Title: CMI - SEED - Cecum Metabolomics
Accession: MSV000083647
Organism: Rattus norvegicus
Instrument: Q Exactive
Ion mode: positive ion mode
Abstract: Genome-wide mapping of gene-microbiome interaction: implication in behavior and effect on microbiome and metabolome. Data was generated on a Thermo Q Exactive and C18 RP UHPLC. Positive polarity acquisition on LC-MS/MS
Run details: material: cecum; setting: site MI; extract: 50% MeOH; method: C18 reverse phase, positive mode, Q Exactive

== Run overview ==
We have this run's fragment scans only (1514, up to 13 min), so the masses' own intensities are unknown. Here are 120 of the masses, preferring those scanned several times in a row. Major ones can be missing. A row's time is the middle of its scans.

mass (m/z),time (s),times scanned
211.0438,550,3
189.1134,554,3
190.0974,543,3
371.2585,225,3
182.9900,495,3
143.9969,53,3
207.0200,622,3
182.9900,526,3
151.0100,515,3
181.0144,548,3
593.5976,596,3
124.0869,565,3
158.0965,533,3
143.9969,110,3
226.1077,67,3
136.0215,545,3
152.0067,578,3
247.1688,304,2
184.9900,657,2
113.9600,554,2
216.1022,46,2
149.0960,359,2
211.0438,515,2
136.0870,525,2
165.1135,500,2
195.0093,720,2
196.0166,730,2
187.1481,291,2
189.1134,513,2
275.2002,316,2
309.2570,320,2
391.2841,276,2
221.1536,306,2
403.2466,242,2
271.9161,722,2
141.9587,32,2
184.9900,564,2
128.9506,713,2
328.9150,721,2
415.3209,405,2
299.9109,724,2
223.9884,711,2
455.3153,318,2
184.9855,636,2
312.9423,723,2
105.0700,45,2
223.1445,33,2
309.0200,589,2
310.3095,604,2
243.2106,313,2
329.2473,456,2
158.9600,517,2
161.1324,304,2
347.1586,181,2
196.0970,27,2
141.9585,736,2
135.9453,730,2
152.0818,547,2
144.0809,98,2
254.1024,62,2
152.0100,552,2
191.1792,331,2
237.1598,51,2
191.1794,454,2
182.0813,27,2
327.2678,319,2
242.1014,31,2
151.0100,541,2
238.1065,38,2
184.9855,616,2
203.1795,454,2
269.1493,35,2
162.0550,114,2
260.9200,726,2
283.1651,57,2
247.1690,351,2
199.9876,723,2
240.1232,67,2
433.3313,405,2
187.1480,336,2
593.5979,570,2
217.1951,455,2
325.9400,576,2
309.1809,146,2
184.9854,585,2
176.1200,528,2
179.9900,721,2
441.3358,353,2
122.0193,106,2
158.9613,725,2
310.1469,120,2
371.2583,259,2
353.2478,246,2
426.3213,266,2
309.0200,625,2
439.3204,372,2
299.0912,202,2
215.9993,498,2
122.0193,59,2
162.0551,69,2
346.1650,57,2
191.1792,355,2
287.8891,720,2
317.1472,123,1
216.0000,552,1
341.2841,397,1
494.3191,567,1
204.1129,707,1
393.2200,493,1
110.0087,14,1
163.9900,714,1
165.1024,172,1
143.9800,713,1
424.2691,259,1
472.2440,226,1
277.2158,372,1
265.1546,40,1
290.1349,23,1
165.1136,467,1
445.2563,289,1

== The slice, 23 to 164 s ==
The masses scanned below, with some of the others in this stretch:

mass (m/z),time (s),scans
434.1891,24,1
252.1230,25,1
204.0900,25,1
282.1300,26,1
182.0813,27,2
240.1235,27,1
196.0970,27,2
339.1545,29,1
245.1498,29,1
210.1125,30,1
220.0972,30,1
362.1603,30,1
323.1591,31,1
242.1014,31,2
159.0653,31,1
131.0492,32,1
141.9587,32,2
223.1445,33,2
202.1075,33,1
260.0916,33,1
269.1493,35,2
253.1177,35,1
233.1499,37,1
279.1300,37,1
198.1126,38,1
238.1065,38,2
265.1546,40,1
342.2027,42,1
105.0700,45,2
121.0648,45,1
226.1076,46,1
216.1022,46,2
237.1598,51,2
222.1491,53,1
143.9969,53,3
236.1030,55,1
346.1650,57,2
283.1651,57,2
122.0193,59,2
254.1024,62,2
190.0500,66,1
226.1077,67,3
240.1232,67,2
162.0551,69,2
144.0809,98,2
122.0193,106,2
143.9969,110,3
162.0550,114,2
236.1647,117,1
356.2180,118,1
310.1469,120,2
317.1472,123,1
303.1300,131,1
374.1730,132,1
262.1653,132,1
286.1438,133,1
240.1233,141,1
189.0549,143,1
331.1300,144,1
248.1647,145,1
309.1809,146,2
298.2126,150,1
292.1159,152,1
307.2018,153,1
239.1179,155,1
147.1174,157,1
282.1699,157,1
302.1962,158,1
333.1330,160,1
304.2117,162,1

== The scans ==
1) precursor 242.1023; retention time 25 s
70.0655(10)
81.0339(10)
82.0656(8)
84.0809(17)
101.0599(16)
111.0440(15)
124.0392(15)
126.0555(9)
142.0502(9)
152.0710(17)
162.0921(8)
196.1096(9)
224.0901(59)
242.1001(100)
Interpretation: Small ions: 152.0710 C8H10NO2+, 124.0392 C6H6NO2+, 111.0440 C6H7O2+, 101.0599 C5H9O2+, 84.0809 C5H10N+. Commonly read as 84.0809 (lysine or pipecolate immonium), though other structures fit. No confident formula. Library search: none.

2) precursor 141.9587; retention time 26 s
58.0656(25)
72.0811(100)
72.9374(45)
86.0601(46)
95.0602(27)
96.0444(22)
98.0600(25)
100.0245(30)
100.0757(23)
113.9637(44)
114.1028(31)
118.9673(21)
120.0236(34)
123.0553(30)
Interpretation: Reads as iron adduct ion (FeC3H4NO2+). A better scan would help confirm this. Confidence 0.94.

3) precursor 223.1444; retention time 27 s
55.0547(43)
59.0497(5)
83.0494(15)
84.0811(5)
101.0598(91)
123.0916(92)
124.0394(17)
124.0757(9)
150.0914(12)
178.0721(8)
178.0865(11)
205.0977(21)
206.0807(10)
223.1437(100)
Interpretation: Mass differences fit C2H7N to 178.0865. Assigned ions: 124.0394 C6H6NO2+, 123.0916 C7H11N2+, 101.0598 C5H9O2+, 55.0547 C4H7+. Ion formula probably C12H19N2O2+. Confidence 0.64.

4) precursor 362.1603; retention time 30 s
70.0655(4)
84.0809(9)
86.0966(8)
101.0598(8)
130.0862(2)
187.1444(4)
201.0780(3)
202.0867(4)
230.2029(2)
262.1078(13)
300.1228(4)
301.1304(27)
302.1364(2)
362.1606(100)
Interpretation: Tentative formulas, best first: C19H24NO6+ 0.82. Assuming C19H24NO6+: fragments: 300.1228 C17H18NO4+, 262.1078 C14H16NO4+, 202.0867 C12H12NO2+, 101.0598 C5H9O2+. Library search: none.

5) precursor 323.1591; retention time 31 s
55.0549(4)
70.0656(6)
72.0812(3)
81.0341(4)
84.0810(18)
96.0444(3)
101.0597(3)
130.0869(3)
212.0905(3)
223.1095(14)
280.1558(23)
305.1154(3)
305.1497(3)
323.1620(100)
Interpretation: Mass differences fit H2O to 305.1497. Small ions: 101.0597 C5H9O2+, 84.0810 C5H10N+, 81.0341 C5H5O+, 70.0656 C4H8N+, 55.0549 C4H7+. Commonly read as 84.0810 (lysine or pipecolate immonium), 70.0656 (proline immonium), though other structures fit. No confident formula. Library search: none.

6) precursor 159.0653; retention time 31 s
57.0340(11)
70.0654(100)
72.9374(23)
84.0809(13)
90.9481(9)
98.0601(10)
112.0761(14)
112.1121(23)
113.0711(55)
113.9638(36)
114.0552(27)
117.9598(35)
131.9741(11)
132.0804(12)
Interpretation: Small ions: 114.0552 C5H8NO2+, 113.0711 C5H9N2O+, 98.0601 C5H8NO+, 57.0340 C3H5O+. No confident formula. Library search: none.

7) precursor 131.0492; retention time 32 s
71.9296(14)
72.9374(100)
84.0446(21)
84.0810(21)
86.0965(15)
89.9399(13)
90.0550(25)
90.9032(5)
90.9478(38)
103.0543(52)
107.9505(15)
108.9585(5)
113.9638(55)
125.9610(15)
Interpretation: Mass differences fit CO to 103.0543. Small ions: 103.0543 C8H7+, 84.0810 C5H10N+. Commonly read as 84.0810 (lysine or pipecolate immonium), though other structures fit. No confident formula. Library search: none.

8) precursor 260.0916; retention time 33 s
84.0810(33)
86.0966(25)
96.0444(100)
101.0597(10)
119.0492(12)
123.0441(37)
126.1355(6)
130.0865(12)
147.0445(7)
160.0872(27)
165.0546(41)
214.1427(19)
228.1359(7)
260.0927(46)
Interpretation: Ion C14H14NO4+, likely [M]+ of C14H14NO4; structure open. Confidence 0.77.
Ranked candidates for C14H14NO4 [M]+:
- O=C(O)C(Cc1ccc(O)cc1)[n+]1cccc(O)c1 (in silico): 0.18
- none of these: 0.82

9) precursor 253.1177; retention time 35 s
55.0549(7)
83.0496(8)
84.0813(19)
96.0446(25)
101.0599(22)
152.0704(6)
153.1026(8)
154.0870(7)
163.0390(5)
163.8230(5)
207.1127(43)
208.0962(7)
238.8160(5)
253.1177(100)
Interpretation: Ion formula probably C12H17N2O4+. Confidence 0.78.

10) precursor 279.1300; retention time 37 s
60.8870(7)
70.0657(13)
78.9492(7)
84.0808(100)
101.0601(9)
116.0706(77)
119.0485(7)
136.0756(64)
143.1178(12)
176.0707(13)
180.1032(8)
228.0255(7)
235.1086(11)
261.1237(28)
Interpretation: Tentative formulas, best first: C9H19N4O6+ 0.60. The first would be C9H18N4O6 as [M+H]+. Assuming C9H19N4O6+: fragment formulas: 136.0756 C8H10NO+, 116.0706 C5H10NO2+, 84.0808 C5H10N+, 70.0657 C4H8N+. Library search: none.

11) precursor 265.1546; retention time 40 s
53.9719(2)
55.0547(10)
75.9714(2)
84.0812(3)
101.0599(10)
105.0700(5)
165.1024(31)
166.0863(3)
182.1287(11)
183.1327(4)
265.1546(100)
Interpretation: Ion formula C14H21N2O3+; adduct and structure open. Confidence 0.99.

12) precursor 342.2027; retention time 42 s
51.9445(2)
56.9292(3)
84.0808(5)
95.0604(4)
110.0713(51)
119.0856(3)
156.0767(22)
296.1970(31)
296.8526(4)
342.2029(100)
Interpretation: Assigned product ions: 296.1970 C15H26N3O3+, 156.0767 C6H10N3O2+, 110.0713 C5H8N3+, 84.0808 C5H10N+. Ion C16H28N3O5+, likely [M+H]+ of C16H27N3O5; structure open. Confidence 0.87.
Ranked candidates for C16H27N3O5 [M+H]+:
- O=C(CC(O)CCCCCCCO)NC(Cc1cnc[nH]1)C(=O)O (in silico): 0.16
- none of these: 0.84

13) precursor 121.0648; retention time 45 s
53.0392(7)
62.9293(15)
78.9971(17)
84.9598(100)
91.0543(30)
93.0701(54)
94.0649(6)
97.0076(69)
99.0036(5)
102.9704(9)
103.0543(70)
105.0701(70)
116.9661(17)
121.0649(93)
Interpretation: Mass differences fit H2O to 103.0543, CO to 93.0701, CH2O to 91.0543. Fragment formulas: 103.0543 C8H7+, 93.0701 C7H9+. Ion formula C8H9O+; adduct and structure open.

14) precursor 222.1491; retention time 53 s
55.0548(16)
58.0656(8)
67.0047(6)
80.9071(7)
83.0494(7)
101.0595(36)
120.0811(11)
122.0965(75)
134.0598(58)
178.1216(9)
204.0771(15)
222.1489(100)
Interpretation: Ion formula C13H20NO2+; adduct and structure open. Confidence 0.98.

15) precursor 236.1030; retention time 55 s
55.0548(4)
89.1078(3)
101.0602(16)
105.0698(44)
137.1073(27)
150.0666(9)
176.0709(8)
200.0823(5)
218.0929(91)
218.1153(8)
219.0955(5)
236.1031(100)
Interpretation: Ion C11H14N3O3+, likely [M+H]+ of C11H13N3O3; structure open. Confidence 0.86.

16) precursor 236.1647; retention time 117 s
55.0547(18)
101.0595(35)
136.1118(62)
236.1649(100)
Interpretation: Ion formula C14H22NO2+; adduct and structure open. Confidence 1.00.

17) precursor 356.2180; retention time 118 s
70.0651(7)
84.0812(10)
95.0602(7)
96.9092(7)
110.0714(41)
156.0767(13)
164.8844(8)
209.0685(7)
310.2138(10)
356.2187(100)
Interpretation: Fragment formulas: 156.0767 C6H10N3O2+, 110.0714 C5H8N3+, 84.0812 C5H10N+. Ion C17H30N3O5+, likely [M+H]+ of C17H29N3O5; structure open. Confidence 0.83.

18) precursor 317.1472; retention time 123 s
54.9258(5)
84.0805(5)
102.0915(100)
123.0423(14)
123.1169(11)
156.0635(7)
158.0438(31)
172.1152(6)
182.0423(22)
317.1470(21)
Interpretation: Ion formula C15H22N2NaO4+; adduct and structure open. This ion alone may not settle the call. Confidence 0.95.

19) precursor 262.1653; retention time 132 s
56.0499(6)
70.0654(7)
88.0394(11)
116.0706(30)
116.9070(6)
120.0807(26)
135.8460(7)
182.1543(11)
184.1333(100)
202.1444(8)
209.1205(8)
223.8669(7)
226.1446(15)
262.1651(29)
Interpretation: Ion C12H24NO5+, likely [M+H]+ of C12H23NO5; structure open. Confidence 0.97.

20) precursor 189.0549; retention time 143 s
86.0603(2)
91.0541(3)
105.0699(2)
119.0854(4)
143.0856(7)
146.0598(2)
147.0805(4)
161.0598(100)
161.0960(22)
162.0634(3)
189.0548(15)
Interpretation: Mass differences fit CO to 161.0598. Tentative formulas, best first: C11H9O3+ 0.64. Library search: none.

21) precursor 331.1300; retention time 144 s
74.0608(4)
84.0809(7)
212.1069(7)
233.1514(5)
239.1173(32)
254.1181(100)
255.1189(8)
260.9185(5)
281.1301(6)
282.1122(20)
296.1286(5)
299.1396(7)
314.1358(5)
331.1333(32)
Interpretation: Small ions: 84.0809 C5H10N+. Tentative formulas, best first: C17H19N2O5+ 0.11. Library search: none.

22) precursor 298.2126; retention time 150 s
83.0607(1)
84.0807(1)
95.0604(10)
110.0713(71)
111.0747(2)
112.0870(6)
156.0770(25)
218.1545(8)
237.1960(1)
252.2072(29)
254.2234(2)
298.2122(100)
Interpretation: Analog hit: a known compound | CCCCCC(CC)NC(Cc1cnc[nH]1)C(=O)O | [M+H]+ | delta +30.0106 | +CH2O. 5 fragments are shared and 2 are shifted. Formula C15H27N3O3, [M+H]+.

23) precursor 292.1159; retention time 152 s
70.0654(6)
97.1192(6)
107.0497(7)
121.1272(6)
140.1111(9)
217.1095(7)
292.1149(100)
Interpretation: Ion formula probably C13H19NNaO5+. This ion alone may not settle the call.

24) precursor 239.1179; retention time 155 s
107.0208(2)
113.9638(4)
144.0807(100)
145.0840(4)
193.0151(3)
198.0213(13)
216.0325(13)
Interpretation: Small ions: 144.0807 C10H10N+. Tentative formulas, best first: C15H15N2O+ 0.56. The first would be C15H14N2O as [M+H]+. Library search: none.

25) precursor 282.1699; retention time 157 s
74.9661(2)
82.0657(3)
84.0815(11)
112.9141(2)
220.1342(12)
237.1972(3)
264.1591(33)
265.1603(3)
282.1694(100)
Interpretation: Ion C15H24NO4+, likely [M+H]+ of C15H23NO4; structure open. Confidence 0.70.
Ranked candidates for C15H23NO4 [M+H]+:
- ethyl 4-[bis(2-hydroxypropyl)amino]benzoate, CCOC(=O)c1ccc(N(CC(C)O)CC(C)O)cc1: 0.16
- none of these: 0.84

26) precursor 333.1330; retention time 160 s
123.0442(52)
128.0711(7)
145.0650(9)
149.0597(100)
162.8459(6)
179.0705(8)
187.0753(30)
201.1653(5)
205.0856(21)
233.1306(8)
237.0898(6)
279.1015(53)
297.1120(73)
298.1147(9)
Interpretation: Ion formula C18H21O6+; adduct and structure open. Confidence 1.00.

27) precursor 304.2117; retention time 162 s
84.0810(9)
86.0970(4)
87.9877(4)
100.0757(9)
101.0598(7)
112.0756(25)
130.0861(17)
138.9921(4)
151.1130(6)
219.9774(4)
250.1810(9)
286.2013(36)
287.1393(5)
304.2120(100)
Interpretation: Fragments: 286.2013 C15H28NO4+, 250.1810 C15H24NO2+, 130.0861 C6H12NO2+, 112.0756 C6H10NO+, 100.0757 C5H10NO+, 84.0810 C5H10N+. Ion C15H30NO5+, likely [M+H]+ of C15H29NO5; structure open. Confidence 0.96.

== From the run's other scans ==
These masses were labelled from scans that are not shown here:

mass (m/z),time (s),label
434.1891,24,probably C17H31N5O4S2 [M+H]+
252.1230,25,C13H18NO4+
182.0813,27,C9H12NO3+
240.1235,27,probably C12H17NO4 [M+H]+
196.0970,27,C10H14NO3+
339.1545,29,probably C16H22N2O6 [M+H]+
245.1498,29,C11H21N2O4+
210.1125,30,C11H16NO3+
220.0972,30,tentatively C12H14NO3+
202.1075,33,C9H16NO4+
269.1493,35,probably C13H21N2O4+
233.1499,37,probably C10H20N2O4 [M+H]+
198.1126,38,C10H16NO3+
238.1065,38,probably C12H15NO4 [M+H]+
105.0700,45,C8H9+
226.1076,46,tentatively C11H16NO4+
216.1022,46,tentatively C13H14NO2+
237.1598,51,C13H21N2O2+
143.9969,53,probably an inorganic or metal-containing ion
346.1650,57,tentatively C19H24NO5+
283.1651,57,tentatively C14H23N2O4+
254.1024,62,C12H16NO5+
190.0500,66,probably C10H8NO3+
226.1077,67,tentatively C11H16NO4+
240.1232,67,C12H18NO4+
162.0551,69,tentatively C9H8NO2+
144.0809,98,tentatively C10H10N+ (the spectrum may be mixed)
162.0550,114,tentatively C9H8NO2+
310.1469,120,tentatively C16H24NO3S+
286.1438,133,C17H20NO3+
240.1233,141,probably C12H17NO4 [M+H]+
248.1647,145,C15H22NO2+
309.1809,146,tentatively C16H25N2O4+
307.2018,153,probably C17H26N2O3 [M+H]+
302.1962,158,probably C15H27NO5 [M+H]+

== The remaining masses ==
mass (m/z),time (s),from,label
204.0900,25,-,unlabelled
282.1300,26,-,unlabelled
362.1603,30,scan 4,unlabelled
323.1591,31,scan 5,unlabelled
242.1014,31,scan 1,unlabelled
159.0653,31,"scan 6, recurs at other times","unlabelled (perhaps background, or a peak's tail)"
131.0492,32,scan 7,unlabelled
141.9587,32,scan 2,probably an iron adduct ion
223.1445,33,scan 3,tentatively C12H19N2O2+
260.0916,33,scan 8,probably C14H14NO4 [M]+
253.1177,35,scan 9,tentatively C12H17N2O4+
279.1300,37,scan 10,unlabelled
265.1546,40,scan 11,C14H21N2O3+
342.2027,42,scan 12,probably C16H27N3O5 [M+H]+
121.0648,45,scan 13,probably C8H9O+
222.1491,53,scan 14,C13H20NO2+
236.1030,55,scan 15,probably C11H13N3O3 [M+H]+
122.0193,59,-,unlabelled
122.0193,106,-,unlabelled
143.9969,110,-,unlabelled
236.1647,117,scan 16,C14H22NO2+
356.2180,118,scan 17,probably C17H29N3O5 [M+H]+
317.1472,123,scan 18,probably C15H22N2NaO4+
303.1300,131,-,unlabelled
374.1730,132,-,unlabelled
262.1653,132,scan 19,probably C12H23NO5 [M+H]+
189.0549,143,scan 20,unlabelled
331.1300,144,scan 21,unlabelled
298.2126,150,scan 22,probably C15H27N3O3 [M+H]+
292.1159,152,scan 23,tentatively C13H19NNaO5+
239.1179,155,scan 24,unlabelled
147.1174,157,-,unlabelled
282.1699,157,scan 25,probably C15H23NO4 [M+H]+
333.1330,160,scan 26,C18H21O6+
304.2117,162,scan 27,probably C15H29NO5 [M+H]+